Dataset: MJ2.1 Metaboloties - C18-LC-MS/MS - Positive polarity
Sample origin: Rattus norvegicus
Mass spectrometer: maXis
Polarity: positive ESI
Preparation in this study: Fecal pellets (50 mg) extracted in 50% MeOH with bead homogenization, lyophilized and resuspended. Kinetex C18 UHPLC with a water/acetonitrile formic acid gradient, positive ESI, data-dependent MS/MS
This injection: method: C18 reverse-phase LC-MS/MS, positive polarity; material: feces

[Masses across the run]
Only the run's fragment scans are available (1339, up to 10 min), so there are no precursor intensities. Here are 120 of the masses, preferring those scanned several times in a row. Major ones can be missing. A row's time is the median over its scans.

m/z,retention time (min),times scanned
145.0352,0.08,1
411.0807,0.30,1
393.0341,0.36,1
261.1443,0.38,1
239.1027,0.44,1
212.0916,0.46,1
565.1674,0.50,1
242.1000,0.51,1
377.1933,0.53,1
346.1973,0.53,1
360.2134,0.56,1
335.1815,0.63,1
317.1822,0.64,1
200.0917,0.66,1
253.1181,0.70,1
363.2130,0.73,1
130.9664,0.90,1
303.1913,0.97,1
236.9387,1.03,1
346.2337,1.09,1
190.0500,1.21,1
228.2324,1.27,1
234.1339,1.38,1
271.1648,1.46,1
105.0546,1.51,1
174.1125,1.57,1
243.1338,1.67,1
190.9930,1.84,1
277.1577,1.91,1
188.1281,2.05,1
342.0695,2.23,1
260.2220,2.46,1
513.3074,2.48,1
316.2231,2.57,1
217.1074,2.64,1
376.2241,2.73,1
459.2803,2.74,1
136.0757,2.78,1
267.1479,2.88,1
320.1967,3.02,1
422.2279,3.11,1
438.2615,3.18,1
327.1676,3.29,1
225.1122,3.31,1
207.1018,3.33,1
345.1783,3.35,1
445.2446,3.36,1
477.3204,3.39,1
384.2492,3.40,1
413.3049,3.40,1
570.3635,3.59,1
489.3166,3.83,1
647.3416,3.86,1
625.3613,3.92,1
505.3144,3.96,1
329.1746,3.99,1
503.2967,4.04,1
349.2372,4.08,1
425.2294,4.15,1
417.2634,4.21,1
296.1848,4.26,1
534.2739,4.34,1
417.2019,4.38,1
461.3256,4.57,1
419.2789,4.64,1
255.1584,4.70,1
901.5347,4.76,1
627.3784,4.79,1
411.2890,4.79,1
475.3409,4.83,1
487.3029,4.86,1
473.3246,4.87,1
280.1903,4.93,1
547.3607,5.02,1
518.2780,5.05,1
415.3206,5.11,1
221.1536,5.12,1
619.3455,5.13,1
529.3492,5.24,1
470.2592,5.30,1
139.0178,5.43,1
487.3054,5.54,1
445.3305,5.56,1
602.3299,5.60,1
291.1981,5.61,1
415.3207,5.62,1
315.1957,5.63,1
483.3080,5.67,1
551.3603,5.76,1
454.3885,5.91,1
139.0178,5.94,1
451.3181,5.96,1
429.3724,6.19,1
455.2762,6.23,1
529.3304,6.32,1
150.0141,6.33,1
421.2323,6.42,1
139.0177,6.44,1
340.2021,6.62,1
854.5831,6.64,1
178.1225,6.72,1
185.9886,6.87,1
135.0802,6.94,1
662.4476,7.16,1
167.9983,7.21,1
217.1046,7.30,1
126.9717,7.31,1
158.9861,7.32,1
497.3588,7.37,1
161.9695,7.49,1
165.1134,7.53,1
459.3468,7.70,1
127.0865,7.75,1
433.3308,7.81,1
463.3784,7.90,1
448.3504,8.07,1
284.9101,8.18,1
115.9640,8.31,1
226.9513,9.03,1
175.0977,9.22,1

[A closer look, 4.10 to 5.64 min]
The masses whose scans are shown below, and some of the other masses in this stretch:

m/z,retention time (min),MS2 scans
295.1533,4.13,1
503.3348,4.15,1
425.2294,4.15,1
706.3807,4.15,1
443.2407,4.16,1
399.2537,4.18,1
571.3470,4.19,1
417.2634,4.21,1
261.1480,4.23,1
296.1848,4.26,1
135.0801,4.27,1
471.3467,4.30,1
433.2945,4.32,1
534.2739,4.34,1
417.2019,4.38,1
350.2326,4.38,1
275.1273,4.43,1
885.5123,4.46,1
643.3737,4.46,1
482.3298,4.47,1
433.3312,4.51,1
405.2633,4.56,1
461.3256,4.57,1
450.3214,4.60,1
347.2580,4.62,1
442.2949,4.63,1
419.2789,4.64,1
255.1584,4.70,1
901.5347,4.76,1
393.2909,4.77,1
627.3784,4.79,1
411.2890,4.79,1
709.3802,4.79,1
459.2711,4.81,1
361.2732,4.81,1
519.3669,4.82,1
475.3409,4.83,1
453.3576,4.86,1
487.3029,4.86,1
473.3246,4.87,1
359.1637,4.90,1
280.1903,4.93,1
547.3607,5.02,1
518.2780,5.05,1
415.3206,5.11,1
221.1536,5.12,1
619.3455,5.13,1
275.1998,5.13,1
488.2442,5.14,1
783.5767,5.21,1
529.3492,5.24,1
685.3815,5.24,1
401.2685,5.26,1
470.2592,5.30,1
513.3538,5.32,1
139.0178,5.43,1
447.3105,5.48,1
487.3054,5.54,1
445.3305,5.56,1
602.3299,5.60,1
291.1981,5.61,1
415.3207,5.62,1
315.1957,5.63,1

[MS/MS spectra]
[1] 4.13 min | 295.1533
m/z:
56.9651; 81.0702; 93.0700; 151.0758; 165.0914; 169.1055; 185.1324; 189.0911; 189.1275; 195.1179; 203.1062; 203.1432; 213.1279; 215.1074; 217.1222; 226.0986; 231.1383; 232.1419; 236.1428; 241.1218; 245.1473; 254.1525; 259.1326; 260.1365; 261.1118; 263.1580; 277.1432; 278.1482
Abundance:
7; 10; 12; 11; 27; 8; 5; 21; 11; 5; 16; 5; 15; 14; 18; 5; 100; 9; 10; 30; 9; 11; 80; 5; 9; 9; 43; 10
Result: Likely formula C16H22O5 ([M+H]+, ion C16H23O5+).
Assigned peaks:
  277.1432: C16H21O4+ (H2O lost)
  261.1118: C15H17O4+
  259.1326: C16H19O3+ (2 H2O lost)
  241.1218: C16H17O2+ (3 H2O lost)
  231.1383: C15H19O2+ (CH2O2 + H2O lost)
  217.1222: C14H17O2+ (C2H6O3 lost)
  215.1074: C14H15O2+
  213.1279: C15H17O+
  203.1432: C14H19O+ (C2H4O4 lost)
  203.1062: C13H15O2+ (C3H8O3 lost)
  195.1179: C15H15+
  189.1275: C13H17O+ (C3H6O4 lost)
  189.0911: C12H13O2+ (C4H10O3 lost)
  185.1324: C14H17+ (C2H6O5 lost)
  165.0914: C10H13O2+ (C6H10O3 lost)
  151.0758: C9H11O2+ (C7H12O3 lost)
  93.0700: C7H9+
  81.0702: C6H9+
Structure candidates for C16H22O5 [M+H]+, most likely first:
  Tocopheronic acid, CC1=C(C)C(=O)C(CCC(C)(O)CCC(=O)O)=C(C)C1=O, p=0.48
  none of these, p=0.52

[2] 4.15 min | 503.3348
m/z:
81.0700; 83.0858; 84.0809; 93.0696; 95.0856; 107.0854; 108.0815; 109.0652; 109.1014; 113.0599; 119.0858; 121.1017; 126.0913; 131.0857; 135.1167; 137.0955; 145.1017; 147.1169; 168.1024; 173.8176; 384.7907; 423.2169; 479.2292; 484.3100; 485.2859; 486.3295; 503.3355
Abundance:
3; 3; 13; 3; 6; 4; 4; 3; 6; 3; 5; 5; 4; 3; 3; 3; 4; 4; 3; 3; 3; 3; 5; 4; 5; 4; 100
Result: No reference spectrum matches. No confident formula. Fragments with one fitting formula: 168.1024 C9H14NO2+, 147.1169 C11H15+, 145.1017 C11H13+, 135.1167 C10H15+, 131.0857 C10H11+, 126.0913 C7H12NO+, 121.1017 C9H13+, 119.0858 C9H11+, 113.0599 C6H9O2+, 109.1014 C8H13+, 109.0652 C7H9O+, 107.0854 C8H11+, 95.0856 C7H11+, 93.0696 C7H9+, 84.0809 C5H10N+, 83.0858 C6H11+, 81.0700 C6H9+. Often a marker: 84.0809 (lysine or pipecolate immonium); isomers are possible.

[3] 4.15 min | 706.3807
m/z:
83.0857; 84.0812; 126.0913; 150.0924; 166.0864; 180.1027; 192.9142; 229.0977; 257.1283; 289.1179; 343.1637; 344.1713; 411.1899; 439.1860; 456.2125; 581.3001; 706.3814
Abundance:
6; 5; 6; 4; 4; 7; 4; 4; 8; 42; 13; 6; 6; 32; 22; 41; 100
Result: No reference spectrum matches. No confident formula. Fragments with one fitting formula: 126.0913 C7H12NO+, 84.0812 C5H10N+, 83.0857 C6H11+.

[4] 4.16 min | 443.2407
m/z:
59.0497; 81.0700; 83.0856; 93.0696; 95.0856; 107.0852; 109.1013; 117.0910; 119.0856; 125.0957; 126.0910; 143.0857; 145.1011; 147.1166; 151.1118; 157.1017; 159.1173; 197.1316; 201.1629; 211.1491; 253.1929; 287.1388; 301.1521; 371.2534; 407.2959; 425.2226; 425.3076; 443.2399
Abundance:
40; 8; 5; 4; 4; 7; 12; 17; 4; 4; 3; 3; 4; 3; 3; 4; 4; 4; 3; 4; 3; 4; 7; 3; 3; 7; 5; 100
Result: Likely formula C24H36O6 ([M+Na]+, ion C24H36NaO6+).
Assigned peaks:
  443.2399: precursor
  211.1491: C16H19+
  201.1629: C15H21+
  197.1316: C15H17+
  159.1173: C12H15+
  157.1017: C12H13+
  151.1118: C10H15O+
  147.1166: C11H15+
  145.1011: C11H13+
  143.0857: C11H11+
  125.0957: C8H13O+
  119.0856: C9H11+
  117.0910: C6H13O2+
  109.1013: C8H13+
  107.0852: C8H11+
  95.0856: C7H11+
  93.0696: C7H9+
  83.0856: C6H11+
  81.0700: C6H9+
  59.0497: C3H7O+

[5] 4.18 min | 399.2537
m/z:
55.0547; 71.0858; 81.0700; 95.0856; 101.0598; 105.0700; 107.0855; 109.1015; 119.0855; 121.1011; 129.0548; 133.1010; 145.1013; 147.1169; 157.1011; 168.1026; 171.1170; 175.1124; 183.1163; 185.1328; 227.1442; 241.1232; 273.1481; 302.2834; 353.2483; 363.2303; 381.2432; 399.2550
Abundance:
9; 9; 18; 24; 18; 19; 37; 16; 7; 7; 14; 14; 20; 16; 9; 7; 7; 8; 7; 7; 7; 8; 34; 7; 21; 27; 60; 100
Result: Composition C25H35O4+; not identified further.
Assigned peaks:
  399.2550: precursor
  381.2432: C25H33O3+ (H2O lost)
  353.2483: C24H33O2+ (CH2O2 lost)
  273.1481: C17H21O3+ (C8H14O lost)
  241.1232: C16H17O2+ (C9H18O2 lost)
  227.1442: C16H19O+ (C9H16O3 lost)
  185.1328: C14H17+
  183.1163: C14H15+
  175.1124: C12H15O+
  171.1170: C13H15+
  157.1011: C12H13+
  147.1169: C11H15+
  145.1013: C11H13+
  133.1010: C10H13+
  129.0548: C6H9O3+
  121.1011: C9H13+
  119.0855: C9H11+
  109.1015: C8H13+
  107.0855: C8H11+
  105.0700: C8H9+
  101.0598: C5H9O2+
  95.0856: C7H11+
  81.0700: C6H9+
  71.0858: C5H11+
  55.0547: C4H7+

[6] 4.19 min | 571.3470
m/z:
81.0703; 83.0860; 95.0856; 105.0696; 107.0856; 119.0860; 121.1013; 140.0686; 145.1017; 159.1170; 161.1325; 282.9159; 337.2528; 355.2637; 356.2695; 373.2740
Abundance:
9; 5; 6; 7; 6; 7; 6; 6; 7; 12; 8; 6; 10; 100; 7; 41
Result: Likely formula C30H50O10 ([M+H]+, ion C30H51O10+). Some main peaks are unassigned, so the spectrum may be mixed.

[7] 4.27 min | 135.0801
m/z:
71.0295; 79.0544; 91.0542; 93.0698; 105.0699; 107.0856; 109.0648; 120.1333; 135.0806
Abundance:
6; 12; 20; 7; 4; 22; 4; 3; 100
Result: Composition C9H11O+; not identified further.
Assigned peaks:
  135.0806: precursor
  109.0648: C7H9O+ (C2H2 lost)
  107.0856: C8H11+ (CO lost)
  105.0699: C8H9+ (CH2O lost)
  93.0698: C7H9+ (C2H2O lost)
  91.0542: C7H7+ (C2H4O lost)
  79.0544: C6H7+ (C3H4O lost)

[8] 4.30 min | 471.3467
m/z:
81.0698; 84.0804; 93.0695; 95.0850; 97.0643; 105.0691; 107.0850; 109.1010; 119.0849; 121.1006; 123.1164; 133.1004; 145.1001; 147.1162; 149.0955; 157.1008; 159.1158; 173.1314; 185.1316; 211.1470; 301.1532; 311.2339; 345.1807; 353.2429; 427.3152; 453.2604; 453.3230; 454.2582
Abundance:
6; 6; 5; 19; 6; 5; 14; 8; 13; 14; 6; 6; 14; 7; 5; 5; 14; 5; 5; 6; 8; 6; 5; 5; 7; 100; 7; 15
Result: Composition C30H47O4+; not identified further. This scan alone may not settle the call.

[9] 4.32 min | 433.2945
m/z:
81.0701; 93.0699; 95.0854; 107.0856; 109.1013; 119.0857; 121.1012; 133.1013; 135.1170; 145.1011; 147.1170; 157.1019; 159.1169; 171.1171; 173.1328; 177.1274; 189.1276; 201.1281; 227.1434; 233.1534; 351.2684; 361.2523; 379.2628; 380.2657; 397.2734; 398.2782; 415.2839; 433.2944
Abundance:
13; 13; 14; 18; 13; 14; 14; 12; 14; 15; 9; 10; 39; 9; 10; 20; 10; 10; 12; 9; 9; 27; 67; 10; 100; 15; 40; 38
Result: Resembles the [M+H]+ spectrum of Digitoxigenin (CC12CCC(O)CC1CCC1C2CCC2(C)C(C3=CC(=O)OC3)CCC12O, m/z 375.2530); the precursor differs by +C3H6O. Ion C26H41O5+, neutral C26H40O5. The formula is firmer than the structure.
Assigned peaks:
  433.2944: precursor
  415.2839: C26H39O4+ (H2O lost)
  397.2734: C26H37O3+ (2 H2O lost)
  379.2628: C26H35O2+ (3 H2O lost)
  351.2684: C25H35O+
  227.1434: C16H19O+
  201.1281: C14H17O+
  189.1276: C13H17O+
  177.1274: C12H17O+
  173.1328: C13H17+
  171.1171: C13H15+
  159.1169: C12H15+
  157.1019: C12H13+
  147.1170: C11H15+
  145.1011: C11H13+
  135.1170: C10H15+
  133.1013: C10H13+
  121.1012: C9H13+
  119.0857: C9H11+
  109.1013: C8H13+
  107.0856: C8H11+
  95.0854: C7H11+
  93.0699: C7H9+
  81.0701: C6H9+

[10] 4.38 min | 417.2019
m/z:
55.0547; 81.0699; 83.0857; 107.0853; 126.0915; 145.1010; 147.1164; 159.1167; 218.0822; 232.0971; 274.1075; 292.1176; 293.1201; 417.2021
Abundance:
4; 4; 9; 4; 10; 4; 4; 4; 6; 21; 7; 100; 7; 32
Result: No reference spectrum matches. Candidate ion formulas, none certain: C22H29N2O6+, score 0.61. Top candidate: [M+H]+ of C22H28N2O6. If C22H29N2O6+: fragments: 292.1176 C15H18NO5+, 274.1075 C15H16NO4+, 232.0971 C13H14NO3+, 218.0822 C12H12NO3+, 147.1164 C11H15+, 126.0915 C7H12NO+, 107.0853 C8H11+, 83.0857 C6H11+.

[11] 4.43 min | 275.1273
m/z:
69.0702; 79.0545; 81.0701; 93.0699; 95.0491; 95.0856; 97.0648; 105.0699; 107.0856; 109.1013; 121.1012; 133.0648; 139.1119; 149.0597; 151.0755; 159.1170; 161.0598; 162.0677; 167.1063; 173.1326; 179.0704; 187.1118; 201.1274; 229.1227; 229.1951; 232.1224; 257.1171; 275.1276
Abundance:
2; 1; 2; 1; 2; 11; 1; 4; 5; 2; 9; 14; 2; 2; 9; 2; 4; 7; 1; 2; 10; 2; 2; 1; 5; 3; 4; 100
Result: Composition C16H19O4+; not identified further.
Assigned peaks:
  275.1276: precursor
  257.1171: C16H17O3+ (H2O lost)
  229.1227: C15H17O2+ (CH2O2 lost)
  201.1274: C14H17O+ (C2H2O3 lost)
  187.1118: C13H15O+ (C3H4O3 lost)
  179.0704: C10H11O3+ (C6H8O lost)
  173.1326: C13H17+ (C3H2O4 lost)
  167.1063: C10H15O2+ (C6H4O2 lost)
  162.0677: C10H10O2+•
  161.0598: C10H9O2+ (C6H10O2 lost)
  159.1170: C12H15+ (C4H4O4 lost)
  151.0755: C9H11O2+ (C7H8O2 lost)
  149.0597: C9H9O2+ (C7H10O2 lost)
  139.1119: C9H15O+ (C7H4O3 lost)
  133.0648: C9H9O+ (C7H10O3 lost)
  121.1012: C9H13+ (C7H6O4 lost)
  109.1013: C8H13+ (C8H6O4 lost)
  107.0856: C8H11+ (C8H8O4 lost)
  105.0699: C8H9+ (C8H10O4 lost)
  97.0648: C6H9O+ (C10H10O3 lost)
  95.0856: C7H11+ (C9H8O4 lost)
  95.0491: C6H7O+ (C10H12O3 lost)
  93.0699: C7H9+ (C9H10O4 lost)
  81.0701: C6H9+ (C10H10O4 lost)
  79.0545: C6H7+ (C10H12O4 lost)
  69.0702: C5H9+

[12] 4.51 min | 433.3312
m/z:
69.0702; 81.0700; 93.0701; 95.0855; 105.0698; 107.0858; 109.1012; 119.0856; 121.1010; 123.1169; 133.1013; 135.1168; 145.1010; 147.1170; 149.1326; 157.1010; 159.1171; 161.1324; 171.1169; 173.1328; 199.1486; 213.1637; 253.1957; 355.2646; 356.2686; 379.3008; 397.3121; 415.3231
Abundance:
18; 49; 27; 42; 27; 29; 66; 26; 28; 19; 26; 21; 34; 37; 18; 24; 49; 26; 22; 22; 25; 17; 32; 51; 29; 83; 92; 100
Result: Composition C27H45O4+; not identified further.
Assigned peaks:
  379.3008: C27H39O+ (3 H2O lost)
  355.2646: C24H35O2+
  213.1637: C16H21+
  199.1486: C15H19+
  173.1328: C13H17+
  171.1169: C13H15+
  161.1324: C12H17+
  159.1171: C12H15+
  157.1010: C12H13+
  149.1326: C11H17+
  147.1170: C11H15+
  145.1010: C11H13+
  135.1168: C10H15+
  133.1013: C10H13+
  123.1169: C9H15+
  121.1010: C9H13+
  119.0856: C9H11+
  109.1012: C8H13+
  107.0858: C8H11+
  105.0698: C8H9+
  95.0855: C7H11+
  93.0701: C7H9+
  81.0700: C6H9+
  69.0702: C5H9+

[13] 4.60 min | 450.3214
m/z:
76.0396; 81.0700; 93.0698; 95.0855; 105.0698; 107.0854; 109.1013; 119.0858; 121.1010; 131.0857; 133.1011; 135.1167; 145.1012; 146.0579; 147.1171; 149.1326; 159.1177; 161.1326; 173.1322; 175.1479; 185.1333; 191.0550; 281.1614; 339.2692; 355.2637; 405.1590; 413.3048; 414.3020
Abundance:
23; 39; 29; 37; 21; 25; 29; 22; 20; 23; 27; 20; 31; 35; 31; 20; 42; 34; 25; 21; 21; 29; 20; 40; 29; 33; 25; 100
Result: Likely formula C26H43NO5 ([M+H]+, ion C26H44NO5+).
Assigned peaks:
  414.3020: C26H40NO3+ (2 H2O lost)
  355.2637: C24H35O2+
  339.2692: C24H35O+
  281.1614: C15H23NO4+•
  185.1333: C14H17+
  175.1479: C13H19+
  173.1322: C13H17+
  161.1326: C12H17+
  159.1177: C12H15+
  149.1326: C11H17+
  147.1171: C11H15+
  145.1012: C11H13+
  135.1167: C10H15+
  133.1011: C10H13+
  131.0857: C10H11+
  121.1010: C9H13+
  119.0858: C9H11+
  109.1013: C8H13+
  107.0854: C8H11+
  105.0698: C8H9+
  95.0855: C7H11+
  93.0698: C7H9+
  81.0700: C6H9+
  76.0396: C2H6NO2+
Structure candidates for C26H43NO5 [M+H]+, most likely first:
  Glycohyodeoxycholic acid, CC(CCC(=O)NCC(=O)O)C1CCC2C3CC(O)C4CC(O)CCC4(C)C3CCC12C, p=0.07
  glycodeoxycholic acid, CC(CCC(=O)NCC(=O)O)C1CCC2C3CCC4CC(O)CCC4(C)C3CC(O)C12C, p=0.07
  none of these, p=0.86

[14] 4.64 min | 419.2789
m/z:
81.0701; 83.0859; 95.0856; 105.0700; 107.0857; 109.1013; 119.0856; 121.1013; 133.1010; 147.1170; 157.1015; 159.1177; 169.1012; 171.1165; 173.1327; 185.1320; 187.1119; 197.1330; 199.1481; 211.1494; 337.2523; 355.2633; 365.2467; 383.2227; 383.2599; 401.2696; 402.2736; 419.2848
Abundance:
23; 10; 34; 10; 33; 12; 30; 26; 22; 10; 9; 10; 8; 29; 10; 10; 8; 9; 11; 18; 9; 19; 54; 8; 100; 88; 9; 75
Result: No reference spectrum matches. No confident formula. Neutral losses: H2O to 401.2696, 3 H2O to 365.2467, CH2O2 + H2O to 355.2633. Fragments with one fitting formula: 173.1327 C13H17+, 171.1165 C13H15+, 169.1012 C13H13+, 157.1015 C12H13+, 147.1170 C11H15+, 133.1010 C10H13+, 121.1013 C9H13+, 119.0856 C9H11+, 109.1013 C8H13+, 107.0857 C8H11+, 105.0700 C8H9+, 95.0856 C7H11+, 83.0859 C6H11+, 81.0701 C6H9+.

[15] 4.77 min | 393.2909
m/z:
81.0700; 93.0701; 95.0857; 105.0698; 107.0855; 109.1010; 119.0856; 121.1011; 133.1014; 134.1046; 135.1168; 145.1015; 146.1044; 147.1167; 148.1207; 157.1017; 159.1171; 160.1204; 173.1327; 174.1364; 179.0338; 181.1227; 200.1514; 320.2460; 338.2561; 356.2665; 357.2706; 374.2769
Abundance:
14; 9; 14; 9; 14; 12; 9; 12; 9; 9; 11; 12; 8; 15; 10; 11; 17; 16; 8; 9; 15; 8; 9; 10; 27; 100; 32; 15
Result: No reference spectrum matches. No confident formula. Fragments with one fitting formula: 173.1327 C13H17+, 159.1171 C12H15+, 157.1017 C12H13+, 147.1167 C11H15+, 145.1015 C11H13+, 135.1168 C10H15+, 133.1014 C10H13+, 121.1011 C9H13+, 119.0856 C9H11+, 109.1010 C8H13+, 107.0855 C8H11+, 105.0698 C8H9+, 95.0857 C7H11+, 93.0701 C7H9+, 81.0700 C6H9+.

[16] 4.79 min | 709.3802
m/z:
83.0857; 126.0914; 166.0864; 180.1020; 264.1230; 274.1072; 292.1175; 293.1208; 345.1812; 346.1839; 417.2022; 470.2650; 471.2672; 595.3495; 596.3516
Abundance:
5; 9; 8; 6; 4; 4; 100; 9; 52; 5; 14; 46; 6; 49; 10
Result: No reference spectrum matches. No confident formula. Fragments with one fitting formula: 126.0914 C7H12NO+, 83.0857 C6H11+.

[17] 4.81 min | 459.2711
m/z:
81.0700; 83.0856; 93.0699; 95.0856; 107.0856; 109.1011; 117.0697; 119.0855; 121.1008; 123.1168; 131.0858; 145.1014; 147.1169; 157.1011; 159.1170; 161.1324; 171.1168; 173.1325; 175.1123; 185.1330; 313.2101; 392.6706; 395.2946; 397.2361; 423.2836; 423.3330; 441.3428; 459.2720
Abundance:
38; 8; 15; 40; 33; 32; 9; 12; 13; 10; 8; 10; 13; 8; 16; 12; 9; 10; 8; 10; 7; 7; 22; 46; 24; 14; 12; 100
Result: Best ion formula, uncertain: C25H40NaO6+.
Assigned peaks:
  459.2720: precursor
  185.1330: C14H17+
  175.1123: C12H15O+
  173.1325: C13H17+
  171.1168: C13H15+
  161.1324: C12H17+
  159.1170: C12H15+
  157.1011: C12H13+
  147.1169: C11H15+
  145.1014: C11H13+
  131.0858: C10H11+
  123.1168: C9H15+
  121.1008: C9H13+
  119.0855: C9H11+
  117.0697: C9H9+
  109.1011: C8H13+
  107.0856: C8H11+
  95.0856: C7H11+
  93.0699: C7H9+
  83.0856: C6H11+
  81.0700: C6H9+

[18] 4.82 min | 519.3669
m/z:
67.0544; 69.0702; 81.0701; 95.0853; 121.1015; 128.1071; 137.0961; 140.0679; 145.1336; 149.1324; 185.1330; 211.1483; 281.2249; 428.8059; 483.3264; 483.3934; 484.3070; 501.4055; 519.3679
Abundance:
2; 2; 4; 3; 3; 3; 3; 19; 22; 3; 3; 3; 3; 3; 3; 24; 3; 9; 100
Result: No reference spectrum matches. No confident formula. Fragments with one fitting formula: 149.1324 C11H17+, 145.1336 C7H17N2O+, 137.0961 C9H13O+, 128.1071 C7H14NO+, 121.1015 C9H13+, 95.0853 C7H11+, 81.0701 C6H9+, 69.0702 C5H9+, 67.0544 C5H7+.

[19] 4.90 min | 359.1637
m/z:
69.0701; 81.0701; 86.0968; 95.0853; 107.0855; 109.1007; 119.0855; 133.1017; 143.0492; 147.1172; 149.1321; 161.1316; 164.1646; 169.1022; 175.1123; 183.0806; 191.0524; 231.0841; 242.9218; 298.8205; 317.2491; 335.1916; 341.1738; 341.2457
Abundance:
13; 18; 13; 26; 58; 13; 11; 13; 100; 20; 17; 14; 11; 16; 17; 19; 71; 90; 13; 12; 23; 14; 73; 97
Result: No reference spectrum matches. No confident formula. Fragments with one fitting formula: 149.1321 C11H17+, 147.1172 C11H15+, 133.1017 C10H13+, 119.0855 C9H11+, 109.1007 C8H13+, 107.0855 C8H11+, 95.0853 C7H11+, 86.0968 C5H12N+, 81.0701 C6H9+, 69.0701 C5H9+.

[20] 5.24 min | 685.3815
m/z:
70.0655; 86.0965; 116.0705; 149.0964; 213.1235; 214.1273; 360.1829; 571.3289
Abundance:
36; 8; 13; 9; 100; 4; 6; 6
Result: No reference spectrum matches. No confident formula. Fragments with one fitting formula: 149.0964 C10H13O+, 116.0705 C5H10NO2+, 86.0965 C5H12N+, 70.0655 C4H8N+. Often a marker: 70.0655 (proline immonium); isomers are possible.

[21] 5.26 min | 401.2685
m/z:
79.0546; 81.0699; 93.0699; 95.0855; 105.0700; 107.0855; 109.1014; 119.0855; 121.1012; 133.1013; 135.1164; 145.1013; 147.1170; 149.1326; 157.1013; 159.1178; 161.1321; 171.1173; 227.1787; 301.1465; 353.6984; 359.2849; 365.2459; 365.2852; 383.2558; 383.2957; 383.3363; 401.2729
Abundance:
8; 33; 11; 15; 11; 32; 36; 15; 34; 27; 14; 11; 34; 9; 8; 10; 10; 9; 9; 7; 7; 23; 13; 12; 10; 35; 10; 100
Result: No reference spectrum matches. No confident formula. Fragments with one fitting formula: 171.1173 C13H15+, 161.1321 C12H17+, 157.1013 C12H13+, 149.1326 C11H17+, 147.1170 C11H15+, 145.1013 C11H13+, 135.1164 C10H15+, 133.1013 C10H13+, 121.1012 C9H13+, 119.0855 C9H11+, 109.1014 C8H13+, 107.0855 C8H11+, 105.0700 C8H9+, 95.0855 C7H11+, 93.0699 C7H9+, 81.0699 C6H9+, 79.0546 C6H7+.

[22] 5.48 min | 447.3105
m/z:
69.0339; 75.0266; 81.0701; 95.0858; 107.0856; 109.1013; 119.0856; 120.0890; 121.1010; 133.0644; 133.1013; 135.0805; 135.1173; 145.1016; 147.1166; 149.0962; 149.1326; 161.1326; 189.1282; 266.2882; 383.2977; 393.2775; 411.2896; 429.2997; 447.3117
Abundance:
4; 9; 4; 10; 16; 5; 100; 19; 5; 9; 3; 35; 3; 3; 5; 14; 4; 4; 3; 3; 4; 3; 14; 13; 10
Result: Composition C27H43O5+; not identified further. This scan alone may not settle the call.
Assigned peaks:
  447.3117: precursor
  429.2997: C27H41O4+ (H2O lost)
  411.2896: C27H39O3+ (2 H2O lost)
  161.1326: C12H17+
  149.0962: C10H13O+
  147.1166: C11H15+
  135.0805: C9H11O+
  133.0644: C9H9O+
  121.1010: C9H13+
  119.0856: C9H11+
  109.1013: C8H13+
  107.0856: C8H11+
  95.0858: C7H11+
  69.0339: C4H5O+

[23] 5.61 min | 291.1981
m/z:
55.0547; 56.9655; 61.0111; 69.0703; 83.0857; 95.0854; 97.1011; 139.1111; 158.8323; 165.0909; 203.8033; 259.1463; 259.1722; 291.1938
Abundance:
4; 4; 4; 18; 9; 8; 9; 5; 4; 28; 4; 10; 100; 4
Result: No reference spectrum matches. Candidate ion formulas, none certain: C15H31O3S+, score 0.11. Neutral losses: CH4O to 259.1722. Fragments with one fitting formula: 97.1011 C7H13+, 83.0857 C6H11+, 69.0703 C5H9+.

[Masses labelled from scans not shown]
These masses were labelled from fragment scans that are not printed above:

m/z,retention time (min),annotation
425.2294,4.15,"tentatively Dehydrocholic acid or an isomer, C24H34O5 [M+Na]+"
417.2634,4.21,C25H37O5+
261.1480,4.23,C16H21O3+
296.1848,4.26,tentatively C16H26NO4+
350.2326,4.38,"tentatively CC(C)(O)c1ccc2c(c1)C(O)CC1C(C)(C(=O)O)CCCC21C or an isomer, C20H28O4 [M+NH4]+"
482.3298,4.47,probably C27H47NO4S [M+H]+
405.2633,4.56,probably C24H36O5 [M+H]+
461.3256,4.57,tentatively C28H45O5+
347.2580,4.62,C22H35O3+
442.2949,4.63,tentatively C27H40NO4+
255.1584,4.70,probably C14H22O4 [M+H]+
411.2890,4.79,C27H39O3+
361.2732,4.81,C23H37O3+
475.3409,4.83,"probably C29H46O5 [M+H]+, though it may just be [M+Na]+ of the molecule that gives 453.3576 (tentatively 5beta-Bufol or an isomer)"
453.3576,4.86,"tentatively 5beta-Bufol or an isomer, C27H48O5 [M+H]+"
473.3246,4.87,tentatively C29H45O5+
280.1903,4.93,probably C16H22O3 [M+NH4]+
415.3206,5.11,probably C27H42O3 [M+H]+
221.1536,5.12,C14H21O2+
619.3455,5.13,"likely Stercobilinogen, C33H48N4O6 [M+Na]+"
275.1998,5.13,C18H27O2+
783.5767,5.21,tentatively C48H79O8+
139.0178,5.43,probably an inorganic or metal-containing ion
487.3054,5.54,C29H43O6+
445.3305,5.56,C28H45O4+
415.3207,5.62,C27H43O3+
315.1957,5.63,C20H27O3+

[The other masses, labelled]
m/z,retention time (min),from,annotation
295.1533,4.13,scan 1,probably C16H22O5 [M+H]+
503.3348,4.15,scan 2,unknown
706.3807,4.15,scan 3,unknown
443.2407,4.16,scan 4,probably C24H36O6 [M+Na]+
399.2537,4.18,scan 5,C25H35O4+
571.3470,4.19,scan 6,probably C30H50O10 [M+H]+ (the spectrum may be mixed)
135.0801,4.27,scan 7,C9H11O+
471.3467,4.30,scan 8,probably C30H47O4+
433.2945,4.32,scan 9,probably C26H40O5 [M+H]+
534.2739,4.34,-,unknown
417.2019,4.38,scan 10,unknown
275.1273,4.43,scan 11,C16H19O4+
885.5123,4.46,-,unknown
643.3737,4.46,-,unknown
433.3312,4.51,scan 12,C27H45O4+
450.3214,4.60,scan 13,probably C26H43NO5 [M+H]+
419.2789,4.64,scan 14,unknown
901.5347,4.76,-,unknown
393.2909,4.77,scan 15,unknown
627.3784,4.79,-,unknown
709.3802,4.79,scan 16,unknown
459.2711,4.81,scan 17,tentatively C25H40NaO6+
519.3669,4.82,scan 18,unknown
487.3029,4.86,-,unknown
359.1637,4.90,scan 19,unknown
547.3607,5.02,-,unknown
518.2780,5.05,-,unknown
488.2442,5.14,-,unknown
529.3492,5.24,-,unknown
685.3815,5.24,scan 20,unknown
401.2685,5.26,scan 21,unknown
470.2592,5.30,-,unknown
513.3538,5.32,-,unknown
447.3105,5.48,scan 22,probably C27H43O5+
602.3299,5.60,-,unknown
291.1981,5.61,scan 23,unknown